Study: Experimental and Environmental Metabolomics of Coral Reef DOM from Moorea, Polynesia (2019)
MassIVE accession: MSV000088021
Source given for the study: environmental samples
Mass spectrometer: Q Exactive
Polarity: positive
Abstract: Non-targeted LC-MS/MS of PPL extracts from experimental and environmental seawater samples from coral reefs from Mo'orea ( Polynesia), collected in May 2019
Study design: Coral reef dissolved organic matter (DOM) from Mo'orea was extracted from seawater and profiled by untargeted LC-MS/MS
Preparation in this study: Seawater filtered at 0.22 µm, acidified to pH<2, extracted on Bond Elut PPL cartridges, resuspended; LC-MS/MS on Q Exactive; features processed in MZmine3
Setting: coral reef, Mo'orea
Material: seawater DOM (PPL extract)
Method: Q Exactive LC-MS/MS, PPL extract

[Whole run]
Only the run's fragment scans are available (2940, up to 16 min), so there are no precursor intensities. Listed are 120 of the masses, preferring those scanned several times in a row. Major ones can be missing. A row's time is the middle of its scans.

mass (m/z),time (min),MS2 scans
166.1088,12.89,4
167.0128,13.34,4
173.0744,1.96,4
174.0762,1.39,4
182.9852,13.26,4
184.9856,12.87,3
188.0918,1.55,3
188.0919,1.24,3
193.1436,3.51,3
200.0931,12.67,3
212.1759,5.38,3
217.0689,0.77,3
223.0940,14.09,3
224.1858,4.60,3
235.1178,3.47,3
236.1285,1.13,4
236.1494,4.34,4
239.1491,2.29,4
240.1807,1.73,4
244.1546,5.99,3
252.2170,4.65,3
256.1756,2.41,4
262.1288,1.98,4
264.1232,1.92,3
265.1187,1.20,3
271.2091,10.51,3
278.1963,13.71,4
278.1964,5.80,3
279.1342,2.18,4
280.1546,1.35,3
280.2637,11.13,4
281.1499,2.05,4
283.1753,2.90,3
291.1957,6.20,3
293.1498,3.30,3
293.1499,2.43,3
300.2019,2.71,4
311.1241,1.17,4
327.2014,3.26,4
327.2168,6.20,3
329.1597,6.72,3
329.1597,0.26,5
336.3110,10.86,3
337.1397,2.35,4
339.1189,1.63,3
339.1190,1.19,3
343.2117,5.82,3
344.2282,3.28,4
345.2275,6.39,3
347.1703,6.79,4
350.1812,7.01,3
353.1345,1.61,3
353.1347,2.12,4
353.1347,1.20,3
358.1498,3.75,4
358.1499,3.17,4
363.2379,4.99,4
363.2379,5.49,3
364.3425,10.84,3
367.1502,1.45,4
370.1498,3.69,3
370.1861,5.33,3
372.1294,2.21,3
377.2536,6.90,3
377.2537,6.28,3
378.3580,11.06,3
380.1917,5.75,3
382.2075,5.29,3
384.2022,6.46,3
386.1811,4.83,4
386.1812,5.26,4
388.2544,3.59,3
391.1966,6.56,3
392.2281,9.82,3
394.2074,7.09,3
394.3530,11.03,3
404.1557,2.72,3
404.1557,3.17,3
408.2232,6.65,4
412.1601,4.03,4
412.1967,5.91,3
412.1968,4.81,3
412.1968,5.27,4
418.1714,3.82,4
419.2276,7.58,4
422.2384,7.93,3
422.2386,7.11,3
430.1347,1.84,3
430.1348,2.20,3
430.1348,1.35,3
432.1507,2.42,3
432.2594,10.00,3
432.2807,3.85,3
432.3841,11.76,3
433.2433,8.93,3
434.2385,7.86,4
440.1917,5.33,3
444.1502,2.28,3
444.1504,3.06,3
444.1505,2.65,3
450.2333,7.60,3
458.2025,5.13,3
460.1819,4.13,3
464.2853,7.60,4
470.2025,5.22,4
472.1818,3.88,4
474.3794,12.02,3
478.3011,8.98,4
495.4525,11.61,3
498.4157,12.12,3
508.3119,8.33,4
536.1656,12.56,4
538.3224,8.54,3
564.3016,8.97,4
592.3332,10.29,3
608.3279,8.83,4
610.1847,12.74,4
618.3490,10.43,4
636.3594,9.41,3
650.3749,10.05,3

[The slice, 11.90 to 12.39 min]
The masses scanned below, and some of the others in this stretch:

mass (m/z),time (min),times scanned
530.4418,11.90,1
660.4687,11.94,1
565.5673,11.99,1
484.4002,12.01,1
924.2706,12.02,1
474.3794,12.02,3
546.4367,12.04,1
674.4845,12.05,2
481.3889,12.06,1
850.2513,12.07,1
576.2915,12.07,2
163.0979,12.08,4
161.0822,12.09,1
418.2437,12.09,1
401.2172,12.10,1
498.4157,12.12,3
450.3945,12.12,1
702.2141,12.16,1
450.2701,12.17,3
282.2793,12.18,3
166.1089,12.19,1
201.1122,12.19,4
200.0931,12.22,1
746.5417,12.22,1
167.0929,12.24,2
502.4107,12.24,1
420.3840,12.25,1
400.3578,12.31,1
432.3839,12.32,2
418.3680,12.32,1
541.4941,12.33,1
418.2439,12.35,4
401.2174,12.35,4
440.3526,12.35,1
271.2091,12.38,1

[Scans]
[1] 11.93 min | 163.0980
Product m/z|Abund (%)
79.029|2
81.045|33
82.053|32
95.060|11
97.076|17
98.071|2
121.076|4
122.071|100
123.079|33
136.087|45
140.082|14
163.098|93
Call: The ion is C8H11N4+. Estimated probability 1.00.
Peaks:
163.098 = C8H11N4+ (precursor)
136.087 = C7H10N3+
123.079 = C6H9N3+•
122.071 = C6H8N3+
97.076 = C5H9N2+
95.060 = C5H7N2+
81.045 = C4H5N2+

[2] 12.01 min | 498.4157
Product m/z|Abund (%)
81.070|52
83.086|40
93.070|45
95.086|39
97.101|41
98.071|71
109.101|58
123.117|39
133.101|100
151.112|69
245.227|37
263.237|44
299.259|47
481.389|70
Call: C29H56NO5+; most likely C29H52O5 as [M+NH4]+. No structure assigned. Estimated probability 0.98.
Peaks:
481.389 = C29H53O5+
299.259 = C18H35O3+
263.237 = C18H31O+
245.227 = C18H29+
151.112 = C10H15O+
133.101 = C10H13+
123.117 = C9H15+
109.101 = C8H13+
97.101 = C7H13+
95.086 = C7H11+
93.070 = C7H9+
83.086 = C6H11+
81.070 = C6H9+

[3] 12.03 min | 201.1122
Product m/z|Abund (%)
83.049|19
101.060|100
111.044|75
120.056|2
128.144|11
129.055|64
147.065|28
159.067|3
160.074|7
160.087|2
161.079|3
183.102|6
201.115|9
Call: The ion is C10H17O4+. Estimated probability 1.00.
Peaks:
201.115 = C10H17O4+ (precursor)
183.102 = C10H15O3+
111.044 = C6H7O2+
101.060 = C5H9O2+
83.049 = C5H7O+

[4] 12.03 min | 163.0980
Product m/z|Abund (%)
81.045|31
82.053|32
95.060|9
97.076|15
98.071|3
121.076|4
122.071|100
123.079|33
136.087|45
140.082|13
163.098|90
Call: The ion is C8H11N4+. Estimated probability 1.00.
Peaks:
163.098 = C8H11N4+ (precursor)
136.087 = C7H10N3+
123.079 = C6H9N3+•
122.071 = C6H8N3+
97.076 = C5H9N2+
95.060 = C5H7N2+
81.045 = C4H5N2+

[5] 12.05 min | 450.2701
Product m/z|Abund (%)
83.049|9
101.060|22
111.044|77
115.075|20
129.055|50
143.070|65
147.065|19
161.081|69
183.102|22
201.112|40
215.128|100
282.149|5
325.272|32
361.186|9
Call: C21H40NO9+; most likely C21H36O9 as [M+NH4]+. No structure assigned. Estimated probability 0.98.
Peaks:
361.186 = C17H29O8+
215.128 = C11H19O4+
201.112 = C10H17O4+
183.102 = C10H15O3+
161.081 = C7H13O4+
143.070 = C7H11O3+
115.075 = C6H11O2+
111.044 = C6H7O2+
101.060 = C5H9O2+
83.049 = C5H7O+

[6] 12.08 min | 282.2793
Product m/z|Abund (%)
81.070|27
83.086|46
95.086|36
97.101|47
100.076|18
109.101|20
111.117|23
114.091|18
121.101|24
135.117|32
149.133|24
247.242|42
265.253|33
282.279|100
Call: The ion is C18H36NO+. Estimated probability 1.00.
Peaks:
282.279 = C18H36NO+ (precursor)
265.253 = C18H33O+
247.242 = C18H31+
149.133 = C11H17+
135.117 = C10H15+
121.101 = C9H13+
114.091 = C6H12NO+
111.117 = C8H15+
109.101 = C8H13+
100.076 = C5H10NO+
97.101 = C7H13+
95.086 = C7H11+
83.086 = C6H11+
81.070 = C6H9+

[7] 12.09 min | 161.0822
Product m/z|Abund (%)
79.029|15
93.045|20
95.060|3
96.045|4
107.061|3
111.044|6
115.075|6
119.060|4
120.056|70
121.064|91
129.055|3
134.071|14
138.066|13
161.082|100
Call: The ion is C8H9N4+. Estimated probability 1.00.
Peaks:
161.082 = C8H9N4+ (precursor)
134.071 = C7H8N3+
121.064 = C6H7N3+•
120.056 = C6H6N3+
119.060 = C7H7N2+
93.045 = C5H5N2+
79.029 = C4H3N2+

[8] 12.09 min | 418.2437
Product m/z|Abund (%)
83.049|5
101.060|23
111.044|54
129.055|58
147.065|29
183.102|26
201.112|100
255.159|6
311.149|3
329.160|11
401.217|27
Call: Formula C20H32O8, ion [M+NH4]+. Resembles (AA-BD)2 cylic (O=C1CCCCC(=O)OCCCCOC(=O)CCCCC(=O)OCCCCO1) but not peak for peak; possibly an isomer.
Peaks:
401.217 = C20H33O8+
255.159 = C14H23O4+
201.112 = C10H17O4+
183.102 = C10H15O3+
111.044 = C6H7O2+
101.060 = C5H9O2+
83.049 = C5H7O+

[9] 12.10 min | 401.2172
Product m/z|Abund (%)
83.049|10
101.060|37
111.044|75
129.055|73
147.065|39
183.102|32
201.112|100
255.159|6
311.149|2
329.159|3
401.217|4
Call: The ion is C20H33O8+. Estimated probability 1.00.
Peaks:
401.217 = C20H33O8+ (precursor)
255.159 = C14H23O4+
201.112 = C10H17O4+
183.102 = C10H15O3+
111.044 = C6H7O2+
101.060 = C5H9O2+
83.049 = C5H7O+

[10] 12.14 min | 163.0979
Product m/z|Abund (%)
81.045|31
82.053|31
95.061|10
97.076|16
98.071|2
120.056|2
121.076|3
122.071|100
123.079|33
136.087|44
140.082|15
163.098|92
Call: The ion is C8H11N4+. Estimated probability 1.00.
Peaks:
163.098 = C8H11N4+ (precursor)
136.087 = C7H10N3+
123.079 = C6H9N3+•
122.071 = C6H8N3+
97.076 = C5H9N2+
95.061 = C5H7N2+
81.045 = C4H5N2+

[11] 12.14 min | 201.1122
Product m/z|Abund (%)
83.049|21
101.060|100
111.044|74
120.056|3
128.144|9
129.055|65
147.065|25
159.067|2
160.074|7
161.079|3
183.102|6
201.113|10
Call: The ion is C10H17O4+. May be an in-source fragment. Estimated probability 1.00.
Peaks:
201.113 = C10H17O4+ (precursor)
183.102 = C10H15O3+
111.044 = C6H7O2+
101.060 = C5H9O2+
83.049 = C5H7O+

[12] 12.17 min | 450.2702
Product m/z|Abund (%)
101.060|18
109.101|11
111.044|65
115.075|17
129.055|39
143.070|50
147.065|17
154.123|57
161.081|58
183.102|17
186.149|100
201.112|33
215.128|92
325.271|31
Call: The ion is C21H40NO9+. Estimated probability 1.00.
Peaks:
215.128 = C11H19O4+
201.112 = C10H17O4+
186.149 = C10H20NO2+
183.102 = C10H15O3+
161.081 = C7H13O4+
154.123 = C9H16NO+
143.070 = C7H11O3+
115.075 = C6H11O2+
111.044 = C6H7O2+
109.101 = C8H13+
101.060 = C5H9O2+

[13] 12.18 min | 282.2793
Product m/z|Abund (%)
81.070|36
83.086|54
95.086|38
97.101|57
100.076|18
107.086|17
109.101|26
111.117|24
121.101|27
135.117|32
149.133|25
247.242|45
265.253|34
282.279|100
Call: The ion is C18H36NO+. Estimated probability 1.00.
Peaks:
282.279 = C18H36NO+ (precursor)
265.253 = C18H33O+
247.242 = C18H31+
149.133 = C11H17+
135.117 = C10H15+
121.101 = C9H13+
111.117 = C8H15+
109.101 = C8H13+
107.086 = C8H11+
100.076 = C5H10NO+
97.101 = C7H13+
95.086 = C7H11+
83.086 = C6H11+
81.070 = C6H9+

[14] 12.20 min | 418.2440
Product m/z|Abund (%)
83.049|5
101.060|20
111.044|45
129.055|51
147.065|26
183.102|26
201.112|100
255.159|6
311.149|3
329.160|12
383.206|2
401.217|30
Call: Formula C20H32O8, ion [M+NH4]+. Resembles (AA-BD)2 cylic (O=C1CCCCC(=O)OCCCCOC(=O)CCCCC(=O)OCCCCO1) but not peak for peak; possibly an isomer.
Peaks:
401.217 = C20H33O8+
255.159 = C14H23O4+
201.112 = C10H17O4+
183.102 = C10H15O3+
111.044 = C6H7O2+
101.060 = C5H9O2+
83.049 = C5H7O+

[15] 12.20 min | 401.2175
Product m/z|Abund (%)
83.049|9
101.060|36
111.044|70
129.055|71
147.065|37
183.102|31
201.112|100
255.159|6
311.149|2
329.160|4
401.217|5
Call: The ion is C20H33O8+. Estimated probability 1.00.
Peaks:
401.217 = C20H33O8+ (precursor)
255.159 = C14H23O4+
201.112 = C10H17O4+
183.102 = C10H15O3+
111.044 = C6H7O2+
101.060 = C5H9O2+
83.049 = C5H7O+

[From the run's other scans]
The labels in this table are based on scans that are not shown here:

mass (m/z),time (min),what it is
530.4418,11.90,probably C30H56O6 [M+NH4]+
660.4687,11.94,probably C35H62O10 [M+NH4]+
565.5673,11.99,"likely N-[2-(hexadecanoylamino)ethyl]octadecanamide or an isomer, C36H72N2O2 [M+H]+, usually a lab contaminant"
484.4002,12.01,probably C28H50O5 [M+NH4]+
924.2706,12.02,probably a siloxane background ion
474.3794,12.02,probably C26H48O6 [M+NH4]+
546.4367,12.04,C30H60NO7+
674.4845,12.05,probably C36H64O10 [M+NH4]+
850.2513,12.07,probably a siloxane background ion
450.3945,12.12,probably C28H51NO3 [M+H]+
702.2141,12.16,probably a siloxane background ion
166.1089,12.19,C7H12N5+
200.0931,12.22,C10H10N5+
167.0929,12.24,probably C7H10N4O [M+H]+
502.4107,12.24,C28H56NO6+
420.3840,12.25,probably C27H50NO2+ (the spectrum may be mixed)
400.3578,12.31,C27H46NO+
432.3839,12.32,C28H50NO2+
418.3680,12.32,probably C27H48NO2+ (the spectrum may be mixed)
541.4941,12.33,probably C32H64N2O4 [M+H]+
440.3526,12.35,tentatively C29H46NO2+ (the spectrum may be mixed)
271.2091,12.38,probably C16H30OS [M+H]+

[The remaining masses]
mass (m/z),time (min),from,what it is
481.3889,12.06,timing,probably [M+H]+ of the molecule that gives 498.4157 (C29H52O5)
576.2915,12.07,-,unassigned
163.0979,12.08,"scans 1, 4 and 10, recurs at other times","C8H11N4+ (perhaps background, or a peak's tail)"
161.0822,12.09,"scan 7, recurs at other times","C8H9N4+ (perhaps background, or a peak's tail)"
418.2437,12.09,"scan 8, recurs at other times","tentatively (AA-BD)2 cylic or an isomer, C20H32O8 [M+NH4]+, usually a lab contaminant (perhaps background, or a peak's tail)"
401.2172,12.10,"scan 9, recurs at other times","C20H33O8+ (perhaps background, or a peak's tail)"
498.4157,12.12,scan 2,probably C29H52O5 [M+NH4]+
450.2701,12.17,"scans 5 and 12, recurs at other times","probably C21H36O9 [M+NH4]+ (perhaps background, or a peak's tail)"
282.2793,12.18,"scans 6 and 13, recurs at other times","C18H36NO+ (perhaps background, or a peak's tail)"
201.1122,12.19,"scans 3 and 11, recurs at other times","C10H17O4+ (perhaps background, or a peak's tail)"
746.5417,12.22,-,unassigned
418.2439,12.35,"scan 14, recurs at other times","tentatively (AA-BD)2 cylic or an isomer, C20H32O8 [M+NH4]+, usually a lab contaminant (perhaps background, or a peak's tail)"
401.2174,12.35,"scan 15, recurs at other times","C20H33O8+ (perhaps background, or a peak's tail)"

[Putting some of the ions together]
- At 12.12 min, 2 masses probably come from one molecule, C29H52O5: 498.4157 [M+NH4]+ and 481.3889 [M+H]+.